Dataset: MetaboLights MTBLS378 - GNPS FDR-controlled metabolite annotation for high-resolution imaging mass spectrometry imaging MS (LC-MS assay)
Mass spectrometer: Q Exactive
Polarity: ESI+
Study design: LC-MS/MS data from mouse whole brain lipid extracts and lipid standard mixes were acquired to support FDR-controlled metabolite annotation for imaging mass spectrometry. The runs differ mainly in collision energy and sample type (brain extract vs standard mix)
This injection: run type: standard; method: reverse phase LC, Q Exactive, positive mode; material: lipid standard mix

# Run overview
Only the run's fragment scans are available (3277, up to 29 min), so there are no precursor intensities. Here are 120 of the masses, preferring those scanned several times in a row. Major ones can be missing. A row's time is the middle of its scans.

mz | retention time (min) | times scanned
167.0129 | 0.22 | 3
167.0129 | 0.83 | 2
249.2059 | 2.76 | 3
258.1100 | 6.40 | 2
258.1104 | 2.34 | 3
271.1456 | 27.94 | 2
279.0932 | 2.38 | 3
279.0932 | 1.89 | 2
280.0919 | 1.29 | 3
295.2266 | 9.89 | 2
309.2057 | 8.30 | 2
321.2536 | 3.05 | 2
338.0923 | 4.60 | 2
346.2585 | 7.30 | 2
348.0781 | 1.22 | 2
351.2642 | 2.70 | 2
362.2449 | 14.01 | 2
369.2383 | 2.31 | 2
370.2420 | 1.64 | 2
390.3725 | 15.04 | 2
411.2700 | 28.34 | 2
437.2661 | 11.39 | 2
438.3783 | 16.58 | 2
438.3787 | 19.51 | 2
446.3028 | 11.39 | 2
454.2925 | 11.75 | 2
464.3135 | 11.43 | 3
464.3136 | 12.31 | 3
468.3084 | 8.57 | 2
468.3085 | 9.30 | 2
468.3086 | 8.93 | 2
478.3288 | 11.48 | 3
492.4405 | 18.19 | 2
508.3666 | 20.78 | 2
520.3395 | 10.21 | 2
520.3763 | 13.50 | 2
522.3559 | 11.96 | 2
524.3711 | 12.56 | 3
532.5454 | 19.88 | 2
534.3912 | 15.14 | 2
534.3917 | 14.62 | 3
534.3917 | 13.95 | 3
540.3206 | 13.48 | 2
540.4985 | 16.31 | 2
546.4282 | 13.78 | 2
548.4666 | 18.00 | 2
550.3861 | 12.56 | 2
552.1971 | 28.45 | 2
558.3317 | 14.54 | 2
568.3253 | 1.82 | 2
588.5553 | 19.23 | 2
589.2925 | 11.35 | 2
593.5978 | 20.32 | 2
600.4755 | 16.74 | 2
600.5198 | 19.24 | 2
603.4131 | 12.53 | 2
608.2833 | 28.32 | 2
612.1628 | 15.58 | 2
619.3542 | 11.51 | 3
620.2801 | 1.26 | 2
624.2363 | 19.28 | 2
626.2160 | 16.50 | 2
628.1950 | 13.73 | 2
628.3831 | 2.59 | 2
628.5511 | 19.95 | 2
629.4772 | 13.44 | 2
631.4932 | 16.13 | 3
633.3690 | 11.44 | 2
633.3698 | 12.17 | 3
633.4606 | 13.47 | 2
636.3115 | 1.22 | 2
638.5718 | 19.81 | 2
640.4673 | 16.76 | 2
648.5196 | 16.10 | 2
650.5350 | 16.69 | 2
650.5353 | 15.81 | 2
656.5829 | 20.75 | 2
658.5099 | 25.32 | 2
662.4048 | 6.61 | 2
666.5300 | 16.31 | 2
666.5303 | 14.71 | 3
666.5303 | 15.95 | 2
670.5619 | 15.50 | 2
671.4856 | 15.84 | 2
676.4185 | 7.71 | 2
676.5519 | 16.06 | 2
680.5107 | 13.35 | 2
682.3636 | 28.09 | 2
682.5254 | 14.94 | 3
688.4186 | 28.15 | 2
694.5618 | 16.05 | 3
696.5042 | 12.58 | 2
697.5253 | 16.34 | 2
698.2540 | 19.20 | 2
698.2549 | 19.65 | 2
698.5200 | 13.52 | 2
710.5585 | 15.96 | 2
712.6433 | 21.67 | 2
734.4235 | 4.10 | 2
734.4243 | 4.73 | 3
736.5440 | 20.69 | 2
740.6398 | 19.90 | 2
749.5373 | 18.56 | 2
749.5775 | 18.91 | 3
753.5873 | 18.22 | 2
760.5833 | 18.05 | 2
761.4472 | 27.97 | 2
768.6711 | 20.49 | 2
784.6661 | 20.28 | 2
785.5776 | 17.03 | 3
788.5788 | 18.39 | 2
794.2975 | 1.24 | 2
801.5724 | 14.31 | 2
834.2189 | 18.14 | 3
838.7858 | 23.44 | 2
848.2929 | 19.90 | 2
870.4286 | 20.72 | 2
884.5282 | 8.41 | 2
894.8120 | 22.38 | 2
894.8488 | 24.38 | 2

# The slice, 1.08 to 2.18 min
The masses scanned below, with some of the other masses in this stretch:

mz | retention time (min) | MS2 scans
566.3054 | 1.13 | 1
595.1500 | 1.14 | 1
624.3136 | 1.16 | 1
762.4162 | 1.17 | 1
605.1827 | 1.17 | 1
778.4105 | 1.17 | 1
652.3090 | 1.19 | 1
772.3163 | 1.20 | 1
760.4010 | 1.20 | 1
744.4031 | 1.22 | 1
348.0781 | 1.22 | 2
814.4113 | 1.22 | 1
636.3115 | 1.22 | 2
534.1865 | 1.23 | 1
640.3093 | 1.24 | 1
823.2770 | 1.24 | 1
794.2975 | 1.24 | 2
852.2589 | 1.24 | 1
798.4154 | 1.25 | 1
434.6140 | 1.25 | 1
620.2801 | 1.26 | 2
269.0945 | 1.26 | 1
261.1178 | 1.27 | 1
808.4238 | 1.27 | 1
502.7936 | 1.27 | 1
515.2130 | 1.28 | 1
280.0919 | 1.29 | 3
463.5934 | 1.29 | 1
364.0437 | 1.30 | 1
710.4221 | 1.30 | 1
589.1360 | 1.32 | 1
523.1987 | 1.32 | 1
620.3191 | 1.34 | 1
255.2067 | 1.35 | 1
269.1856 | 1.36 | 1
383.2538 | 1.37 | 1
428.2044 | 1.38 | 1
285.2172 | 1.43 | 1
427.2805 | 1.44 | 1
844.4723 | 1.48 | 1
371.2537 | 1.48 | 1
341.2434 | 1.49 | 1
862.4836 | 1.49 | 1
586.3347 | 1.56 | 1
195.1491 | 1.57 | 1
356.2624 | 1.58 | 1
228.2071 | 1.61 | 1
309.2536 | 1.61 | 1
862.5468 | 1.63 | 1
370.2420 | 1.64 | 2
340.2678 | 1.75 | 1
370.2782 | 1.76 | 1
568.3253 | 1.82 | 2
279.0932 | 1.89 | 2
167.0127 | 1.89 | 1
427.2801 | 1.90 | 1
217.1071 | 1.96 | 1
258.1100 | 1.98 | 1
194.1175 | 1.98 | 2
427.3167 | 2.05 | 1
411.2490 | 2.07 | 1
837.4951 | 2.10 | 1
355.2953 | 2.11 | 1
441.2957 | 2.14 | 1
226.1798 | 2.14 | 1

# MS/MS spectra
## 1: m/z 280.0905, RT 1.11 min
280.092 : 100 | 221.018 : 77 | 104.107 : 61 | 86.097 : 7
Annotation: Best structure, with high confidence: Glycero-3-phosphocholine, C[N+](C)(C)CCOP(=O)([O-])OCC(O)CO (C8H20NO6P, [M+Na]+). Estimated probability 0.98.
Chance of each structure for C8H20NO6P [M+Na]+: Glycero-3-phosphocholine, C[N+](C)(C)CCOP(=O)([O-])OCC(O)CO, p=0.98 | something else, p=0.02
Peak assignments: 86.097 C5H12N+ (loss of C3H8NaO6P) | 104.107 C5H14NO+ choline | 221.018 C5H11NaO6P+ from *CCOP(=O)([O-])OCC(O)CO | 280.092 C8H20NNaO6P+ (precursor)

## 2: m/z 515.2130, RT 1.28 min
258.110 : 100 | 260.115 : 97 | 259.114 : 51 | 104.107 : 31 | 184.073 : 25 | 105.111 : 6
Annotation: Elutes with scan 1, and the two masses fit one molecule, C8H20NO6P, as [M+Na]+ there and [2M+H]+ here. So this ion is probably C16H41N2O12P2+.
Peak assignments: 104.107 C5H14NO+ | 258.110 C8H21NO6P+

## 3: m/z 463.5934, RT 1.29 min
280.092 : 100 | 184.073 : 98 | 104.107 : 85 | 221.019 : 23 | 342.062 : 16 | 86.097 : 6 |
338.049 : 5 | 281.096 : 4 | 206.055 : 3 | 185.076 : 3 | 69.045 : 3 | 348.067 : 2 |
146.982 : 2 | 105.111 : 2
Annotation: Fragments with one fitting formula: 104.107 C5H14NO+, 86.097 C5H12N+. No confident formula. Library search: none.

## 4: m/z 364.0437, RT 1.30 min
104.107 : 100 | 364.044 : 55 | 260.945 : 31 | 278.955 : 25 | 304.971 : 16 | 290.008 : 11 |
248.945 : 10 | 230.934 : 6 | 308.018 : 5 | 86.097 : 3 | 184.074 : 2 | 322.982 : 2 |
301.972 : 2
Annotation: Precursor loses C3H9N to 304.971. Fragments with one fitting formula: 104.107 C5H14NO+. No confident formula. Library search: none.

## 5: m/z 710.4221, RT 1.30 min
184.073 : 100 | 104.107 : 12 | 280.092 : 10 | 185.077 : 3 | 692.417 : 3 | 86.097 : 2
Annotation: [M+H]+ of C34H64NO12P; a weak lead is CCCCCOC(=O)CCCCCCC(=O)OCC(COP(=O)([O-])OCC[N+](C)(C)C)OC(=O)CCCCCCC(=O)OCCCCC or something close to it. Estimated probability 0.52. Likely class: Glycerophospholipids.
Chance of each structure for C34H64NO12P [M+H]+: CCCCCOC(=O)CCCCCCC(=O)OCC(COP(=O)([O-])OCC[N+](C)(C)C)OC(=O)CCCCCCC(=O)OCCCCC, p=0.13 | CCCCCCCCOC(=O)CCCCCCCC(=O)OCC(COP(=O)([O-])OCC[N+](C)(C)C)OC(=O)CCCCCCCC(=O)O (in silico), p=0.03 | something else, p=0.84
Peak assignments: 104.107 C5H14NO+

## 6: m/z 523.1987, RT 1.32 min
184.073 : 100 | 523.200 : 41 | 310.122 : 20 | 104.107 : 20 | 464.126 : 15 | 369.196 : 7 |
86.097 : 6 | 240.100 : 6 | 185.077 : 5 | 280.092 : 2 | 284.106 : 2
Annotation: Precursor loses C3H9N to 464.126. Fragments with one fitting formula: 104.107 C5H14NO+, 86.097 C5H12N+. Candidate ion formulas, none certain: C25H32N4NaO5S+ 0.10. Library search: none.

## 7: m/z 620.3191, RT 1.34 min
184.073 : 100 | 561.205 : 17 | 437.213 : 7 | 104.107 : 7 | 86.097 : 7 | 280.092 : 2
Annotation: Fragments with one fitting formula: 104.107 C5H14NO+, 86.097 C5H12N+. No confident formula. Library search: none.

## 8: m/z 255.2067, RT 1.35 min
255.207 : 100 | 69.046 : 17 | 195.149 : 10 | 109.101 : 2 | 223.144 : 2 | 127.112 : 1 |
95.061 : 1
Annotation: Ion formula C14H27N2O2+; adduct and structure open. This ion alone may not settle the call. Estimated probability 0.94.
Peak assignments: 69.046 C3H5N2+ (loss of C11H22O2) | 109.101 C8H13+ (loss of C6H14N2O2) | 127.112 C8H15O+ (loss of C6H12N2O) | 195.149 C11H19N2O+ (loss of C3H8O) | 255.207 C14H27N2O2+ (precursor)

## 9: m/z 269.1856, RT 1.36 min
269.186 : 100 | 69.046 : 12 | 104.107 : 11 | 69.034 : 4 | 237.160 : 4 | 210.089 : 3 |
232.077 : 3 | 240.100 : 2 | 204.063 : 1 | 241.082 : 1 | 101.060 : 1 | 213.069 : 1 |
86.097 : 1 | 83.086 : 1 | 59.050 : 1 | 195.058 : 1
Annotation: Precursor loses CH4O to 237.160. Fragments with one fitting formula: 104.107 C5H14NO+, 101.060 C5H9O2+, 86.097 C5H12N+, 83.086 C6H11+. No confident formula. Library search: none.

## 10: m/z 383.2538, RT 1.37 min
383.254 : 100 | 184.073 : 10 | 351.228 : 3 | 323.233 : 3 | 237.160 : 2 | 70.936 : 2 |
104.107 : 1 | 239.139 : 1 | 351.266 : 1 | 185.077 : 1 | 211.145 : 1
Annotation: Precursor loses CH4O to 351.228, C2H4O2 to 323.233. Fragments with one fitting formula: 104.107 C5H14NO+. No confident formula. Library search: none.

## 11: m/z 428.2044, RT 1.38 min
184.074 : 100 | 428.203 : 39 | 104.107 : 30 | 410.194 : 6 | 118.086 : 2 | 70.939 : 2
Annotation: Likely the lipid LPC 9:1;O2 (C17H34NO9P, [M+H]+). Estimated probability 0.76.
Peak assignments: 104.107 C5H14NO+ | 410.194 C17H33NO8P+ (loss of H2O) | 428.203 C17H35NO9P+ (precursor)

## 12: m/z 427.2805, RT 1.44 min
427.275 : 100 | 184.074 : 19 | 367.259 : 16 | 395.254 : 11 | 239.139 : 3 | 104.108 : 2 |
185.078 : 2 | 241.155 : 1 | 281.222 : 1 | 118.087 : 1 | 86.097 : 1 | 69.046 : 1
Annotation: Precursor loses CH4O to 395.254, C2H4O2 to 367.259. Fragments with one fitting formula: 118.087 C5H12NO2+, 104.108 C5H14NO+. No confident formula. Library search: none.

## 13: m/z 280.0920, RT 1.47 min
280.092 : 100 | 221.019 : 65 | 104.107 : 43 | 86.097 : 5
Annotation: Best structure, with high confidence: Glycero-3-phosphocholine, C[N+](C)(C)CCOP(=O)([O-])OCC(O)CO (C8H20NO6P, [M+Na]+). Estimated probability 0.98.
Chance of each structure for C8H20NO6P [M+Na]+: Glycero-3-phosphocholine, C[N+](C)(C)CCOP(=O)([O-])OCC(O)CO, p=0.98 | something else, p=0.02
Peak assignments: 86.097 C5H12N+ (loss of C3H8NaO6P) | 104.107 C5H14NO+ choline | 221.019 C5H11NaO6P+ from *CCOP(=O)([O-])OCC(O)CO | 280.092 C8H20NNaO6P+ (precursor)

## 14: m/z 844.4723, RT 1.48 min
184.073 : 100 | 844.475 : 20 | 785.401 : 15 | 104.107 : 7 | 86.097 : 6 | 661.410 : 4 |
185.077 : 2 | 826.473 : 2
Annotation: Precursor loses C3H9N to 785.401. Fragments with one fitting formula: 104.107 C5H14NO+, 86.097 C5H12N+. No confident formula. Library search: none.

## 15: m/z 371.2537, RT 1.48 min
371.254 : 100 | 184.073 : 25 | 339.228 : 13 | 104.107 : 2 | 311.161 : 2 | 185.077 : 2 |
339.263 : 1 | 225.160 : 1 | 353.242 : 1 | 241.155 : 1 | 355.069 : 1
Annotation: Precursor loses CH4O to 339.228. Fragments with one fitting formula: 104.107 C5H14NO+. No confident formula. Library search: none.

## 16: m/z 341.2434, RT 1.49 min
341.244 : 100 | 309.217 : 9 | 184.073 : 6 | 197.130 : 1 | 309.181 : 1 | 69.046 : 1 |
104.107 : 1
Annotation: Precursor loses CH4O to 309.217. Fragments with one fitting formula: 104.107 C5H14NO+. No confident formula. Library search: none.

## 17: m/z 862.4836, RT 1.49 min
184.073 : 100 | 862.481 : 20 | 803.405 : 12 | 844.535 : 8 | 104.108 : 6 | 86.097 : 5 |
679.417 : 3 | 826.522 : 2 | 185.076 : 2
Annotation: Fragments with one fitting formula: 104.108 C5H14NO+, 86.097 C5H12N+. No confident formula. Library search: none.

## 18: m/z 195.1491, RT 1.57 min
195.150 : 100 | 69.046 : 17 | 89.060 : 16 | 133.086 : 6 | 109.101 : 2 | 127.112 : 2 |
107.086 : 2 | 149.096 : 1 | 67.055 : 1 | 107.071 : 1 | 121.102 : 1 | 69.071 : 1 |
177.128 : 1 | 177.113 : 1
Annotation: Best ion formula, uncertain: C11H19N2O+. This spectrum alone may not be enough to confirm it.

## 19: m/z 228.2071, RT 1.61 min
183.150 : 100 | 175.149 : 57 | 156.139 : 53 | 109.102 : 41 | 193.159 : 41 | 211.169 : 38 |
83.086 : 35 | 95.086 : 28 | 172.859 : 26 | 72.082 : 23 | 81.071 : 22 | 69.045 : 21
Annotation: Precursor loses C2H7N to 183.150. Fragments with one fitting formula: 156.139 C9H18NO+, 109.102 C8H13+, 95.086 C7H11+, 83.086 C6H11+, 81.071 C6H9+, 69.045 C3H5N2+. No confident formula. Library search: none.

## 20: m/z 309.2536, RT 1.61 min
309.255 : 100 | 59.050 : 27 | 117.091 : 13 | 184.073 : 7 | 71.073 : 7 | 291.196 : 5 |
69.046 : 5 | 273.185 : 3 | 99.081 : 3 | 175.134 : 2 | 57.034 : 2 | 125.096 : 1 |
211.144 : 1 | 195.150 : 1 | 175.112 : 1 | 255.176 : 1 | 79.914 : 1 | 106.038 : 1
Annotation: Likely formula C18H32N2O2 ([M+H]+, ion C18H33N2O2+). A better scan would help confirm this. Estimated probability 0.75.
Peak assignments: 57.034 C3H5O+ | 59.050 C3H7O+ | 69.046 C3H5N2+ | 99.081 C6H11O+ | 117.091 C6H13O2+ (loss of C12H20N2) | 125.096 C8H13O+ (loss of C10H20N2O) | 309.255 C18H33N2O2+ (precursor)

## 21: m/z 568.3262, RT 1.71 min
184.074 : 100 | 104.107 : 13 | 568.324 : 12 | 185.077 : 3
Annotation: A weak lead: PC 18:1;O2, C26H50NO10P, [M+H]+. Estimated probability 0.88.
Peak assignments: 104.107 C5H14NO+ | 568.324 C26H51NO10P+ (precursor)

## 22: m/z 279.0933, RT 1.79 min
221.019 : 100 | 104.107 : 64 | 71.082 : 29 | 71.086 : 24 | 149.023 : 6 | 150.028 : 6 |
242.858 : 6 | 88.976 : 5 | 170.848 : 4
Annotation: Fragments with one fitting formula: 71.086 C5H11+. No confident formula. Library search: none.

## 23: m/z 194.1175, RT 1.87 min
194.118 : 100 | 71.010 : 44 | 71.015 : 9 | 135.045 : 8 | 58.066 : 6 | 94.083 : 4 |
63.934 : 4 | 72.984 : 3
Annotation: Best ion formula, uncertain: C11H16NO2+.

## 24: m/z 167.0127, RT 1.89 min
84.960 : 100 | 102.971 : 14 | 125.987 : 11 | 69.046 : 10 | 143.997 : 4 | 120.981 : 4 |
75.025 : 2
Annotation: Reads as calcium adduct ion (CaC5H7N2O2+). Estimated probability 0.89.

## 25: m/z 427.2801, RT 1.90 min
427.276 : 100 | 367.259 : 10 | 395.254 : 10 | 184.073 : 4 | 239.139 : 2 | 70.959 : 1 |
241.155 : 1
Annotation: Precursor loses CH4O to 395.254, C2H4O2 to 367.259. No confident formula. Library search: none.

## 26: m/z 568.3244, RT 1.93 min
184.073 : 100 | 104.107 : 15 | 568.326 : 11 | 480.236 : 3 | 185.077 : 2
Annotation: A weak lead: PC 18:1;O2, C26H50NO10P, [M+H]+. Estimated probability 0.87.
Peak assignments: 104.107 C5H14NO+ | 568.326 C26H51NO10P+ (precursor)

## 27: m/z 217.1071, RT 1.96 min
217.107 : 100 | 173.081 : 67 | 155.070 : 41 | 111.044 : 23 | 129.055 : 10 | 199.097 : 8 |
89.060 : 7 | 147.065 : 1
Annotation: [M+H]+ of C10H16O5; best candidate, uncertain: Lactone G (AA-DEG), O=C1CCCCC(=O)OCCOCCO1. A better scan would help confirm this. Estimated probability 0.58.
Chance of each structure for C10H16O5 [M+H]+: Lactone G (AA-DEG), O=C1CCCCC(=O)OCCOCCO1, p=0.58 | something else, p=0.42
Peak assignments: 89.060 C4H9O2+ (loss of C6H8O3) | 111.044 C6H7O2+ (loss of C4H10O3) | 129.055 C6H9O3+ (loss of C4H8O2) | 155.070 C8H11O3+ (loss of C2H6O2) | 173.081 C8H13O4+ (loss of C2H4O) | 199.097 C10H15O4+ (loss of H2O) | 217.107 C10H17O5+ (precursor)

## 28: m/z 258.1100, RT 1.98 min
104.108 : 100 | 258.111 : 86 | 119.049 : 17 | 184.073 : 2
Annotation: Ion formula C8H21NO6P+; adduct and structure open. Estimated probability 0.99.
Peak assignments: 104.108 C5H14NO+ (loss of C3H7O5P) | 119.049 C8H7O+ | 258.111 C8H21NO6P+ (precursor)

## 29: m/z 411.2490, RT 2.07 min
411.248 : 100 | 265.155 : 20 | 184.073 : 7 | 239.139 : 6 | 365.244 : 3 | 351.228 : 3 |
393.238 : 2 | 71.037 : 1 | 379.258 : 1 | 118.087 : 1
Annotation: Level 4: C21H34N2O6 | [M+H]+.
Peak assignments: 118.087 C5H12NO2+ | 239.139 C12H19N2O3+ (loss of C9H16O3) | 265.155 C14H21N2O3+ (loss of C7H14O3) | 351.228 C19H31N2O4+ (loss of C2H4O2) | 365.244 C20H33N2O4+ (loss of CH2O2) | 393.238 C21H33N2O5+ (loss of H2O) | 411.248 C21H35N2O6+ (precursor)

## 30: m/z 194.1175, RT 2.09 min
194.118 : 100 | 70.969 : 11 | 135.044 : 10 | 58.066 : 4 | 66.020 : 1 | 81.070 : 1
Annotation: Likely formula C11H15NO2 ([M+H]+, ion C11H16NO2+). Estimated probability 0.90.
Chance of each structure for C11H15NO2 [M+H]+: 1,3-Benzodioxolylbutanamine, CCC(N)Cc1ccc2c(c1)OCO2, p=0.35 | CNC(C)Cc1cccc(C(=O)O)c1 (in silico), p=0.04 | CC(N)CCc1ccc2cc1OCO2, p=0.03 | something else, p=0.58
Peak assignments: 58.066 C3H8N+ (loss of C8H8O2) | 81.070 C6H9+ (loss of C5H7NO2) | 135.044 C8H7O2+ (loss of C3H9N) | 194.118 C11H16NO2+ (precursor)

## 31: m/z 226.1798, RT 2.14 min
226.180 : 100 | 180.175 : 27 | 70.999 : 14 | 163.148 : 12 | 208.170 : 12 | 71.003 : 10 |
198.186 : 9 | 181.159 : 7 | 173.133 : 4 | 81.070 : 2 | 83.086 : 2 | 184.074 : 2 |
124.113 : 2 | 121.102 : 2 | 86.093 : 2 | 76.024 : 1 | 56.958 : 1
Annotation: Ion formula C13H24NO2+; adduct and structure open. Estimated probability 1.00.
Chance of each structure: 13-amino-13-oxotridecanoic acid, NC(=O)CCCCCCCCCCCC(=O)O as [M+H-H2O]+ (in silico), p=0.10 | azacyclotetradecane-2,14-dione, O=C1CCCCCCCCCCCC(=O)N1 as [M+H]+, p=0.07 | something else, p=0.83
Peak assignments: 81.070 C6H9+ (loss of C7H15NO2) | 83.086 C6H11+ (loss of C7H13NO2) | 121.102 C9H13+ (loss of C4H11NO2) | 124.113 C8H14N+ (loss of C5H10O2) | 163.148 C12H19+ (loss of CH5NO2) | 173.133 C13H17+ (loss of 2 H2O + NH3) | 180.175 C12H22N+ (loss of CH2O2) | 181.159 C12H21O+ (loss of CH3NO) | 198.186 C12H24NO+ (loss of CO) | 208.170 C13H22NO+ (loss of H2O) | 226.180 C13H24NO2+ (precursor)

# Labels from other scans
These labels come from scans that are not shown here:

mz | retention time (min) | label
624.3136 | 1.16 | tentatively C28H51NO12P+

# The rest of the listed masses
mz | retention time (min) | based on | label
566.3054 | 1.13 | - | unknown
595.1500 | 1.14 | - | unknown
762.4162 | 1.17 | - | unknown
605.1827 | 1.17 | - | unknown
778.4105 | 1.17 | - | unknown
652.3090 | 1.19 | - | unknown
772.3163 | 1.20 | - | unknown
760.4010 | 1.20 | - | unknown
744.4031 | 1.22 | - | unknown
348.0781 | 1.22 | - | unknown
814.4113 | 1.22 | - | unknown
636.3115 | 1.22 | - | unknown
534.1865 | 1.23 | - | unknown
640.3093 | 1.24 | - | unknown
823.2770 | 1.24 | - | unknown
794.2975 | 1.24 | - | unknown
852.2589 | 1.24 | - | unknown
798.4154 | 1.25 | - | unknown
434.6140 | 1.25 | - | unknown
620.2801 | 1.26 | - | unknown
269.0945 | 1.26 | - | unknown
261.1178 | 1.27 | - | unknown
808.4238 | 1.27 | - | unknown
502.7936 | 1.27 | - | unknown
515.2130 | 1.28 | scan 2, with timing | probably [2M+H]+ of the molecule that gives 280.0919 (Glycero-3-phosphocholine)
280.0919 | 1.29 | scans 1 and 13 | Glycero-3-phosphocholine, C8H20NO6P [M+Na]+
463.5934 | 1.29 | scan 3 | unknown
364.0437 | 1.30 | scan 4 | unknown
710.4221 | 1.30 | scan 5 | tentatively CCCCCOC(=O)CCCCCCC(=O)OCC(COP(=O)([O-])OCC[N+](C)(C)C)OC(=O)CCCCCCC(=O)OCCCCC or an isomer, C34H64NO12P [M+H]+
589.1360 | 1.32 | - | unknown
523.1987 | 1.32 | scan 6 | unknown
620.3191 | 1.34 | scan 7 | unknown
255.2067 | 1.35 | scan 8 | probably C14H27N2O2+
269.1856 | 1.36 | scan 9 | unknown
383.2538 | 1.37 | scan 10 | unknown
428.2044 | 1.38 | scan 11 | likely LPC 9:1;O2, C17H34NO9P [M+H]+
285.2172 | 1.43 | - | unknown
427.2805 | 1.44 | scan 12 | unknown
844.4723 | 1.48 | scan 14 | unknown
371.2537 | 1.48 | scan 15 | unknown
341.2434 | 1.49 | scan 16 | unknown
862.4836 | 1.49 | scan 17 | unknown
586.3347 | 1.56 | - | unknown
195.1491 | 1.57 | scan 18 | tentatively C11H19N2O+
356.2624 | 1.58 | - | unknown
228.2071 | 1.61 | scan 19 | unknown
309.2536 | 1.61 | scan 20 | probably C18H32N2O2 [M+H]+
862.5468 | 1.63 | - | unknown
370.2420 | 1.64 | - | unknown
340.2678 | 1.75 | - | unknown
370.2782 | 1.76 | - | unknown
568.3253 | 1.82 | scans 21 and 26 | tentatively PC 18:1;O2, C26H50NO10P [M+H]+
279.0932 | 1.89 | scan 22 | unknown
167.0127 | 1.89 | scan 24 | probably a calcium adduct ion
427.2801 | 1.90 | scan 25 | unknown
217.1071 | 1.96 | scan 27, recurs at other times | tentatively Lactone G (AA-DEG), C10H16O5 [M+H]+, usually a lab contaminant (perhaps background, or a peak's tail)
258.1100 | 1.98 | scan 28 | C8H21NO6P+
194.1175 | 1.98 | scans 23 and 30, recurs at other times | probably C11H15NO2 [M+H]+ (perhaps background, or a peak's tail)
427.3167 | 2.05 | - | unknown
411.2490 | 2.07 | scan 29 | probably C21H34N2O6 [M+H]+
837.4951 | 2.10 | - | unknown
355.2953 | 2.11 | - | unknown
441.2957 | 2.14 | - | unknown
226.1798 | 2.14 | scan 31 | C13H24NO2+

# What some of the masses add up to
- At 1.29 min, 2 masses probably come from one molecule, Glycero-3-phosphocholine (C8H20NO6P): 280.0919 [M+Na]+ and 515.2130 [2M+H]+.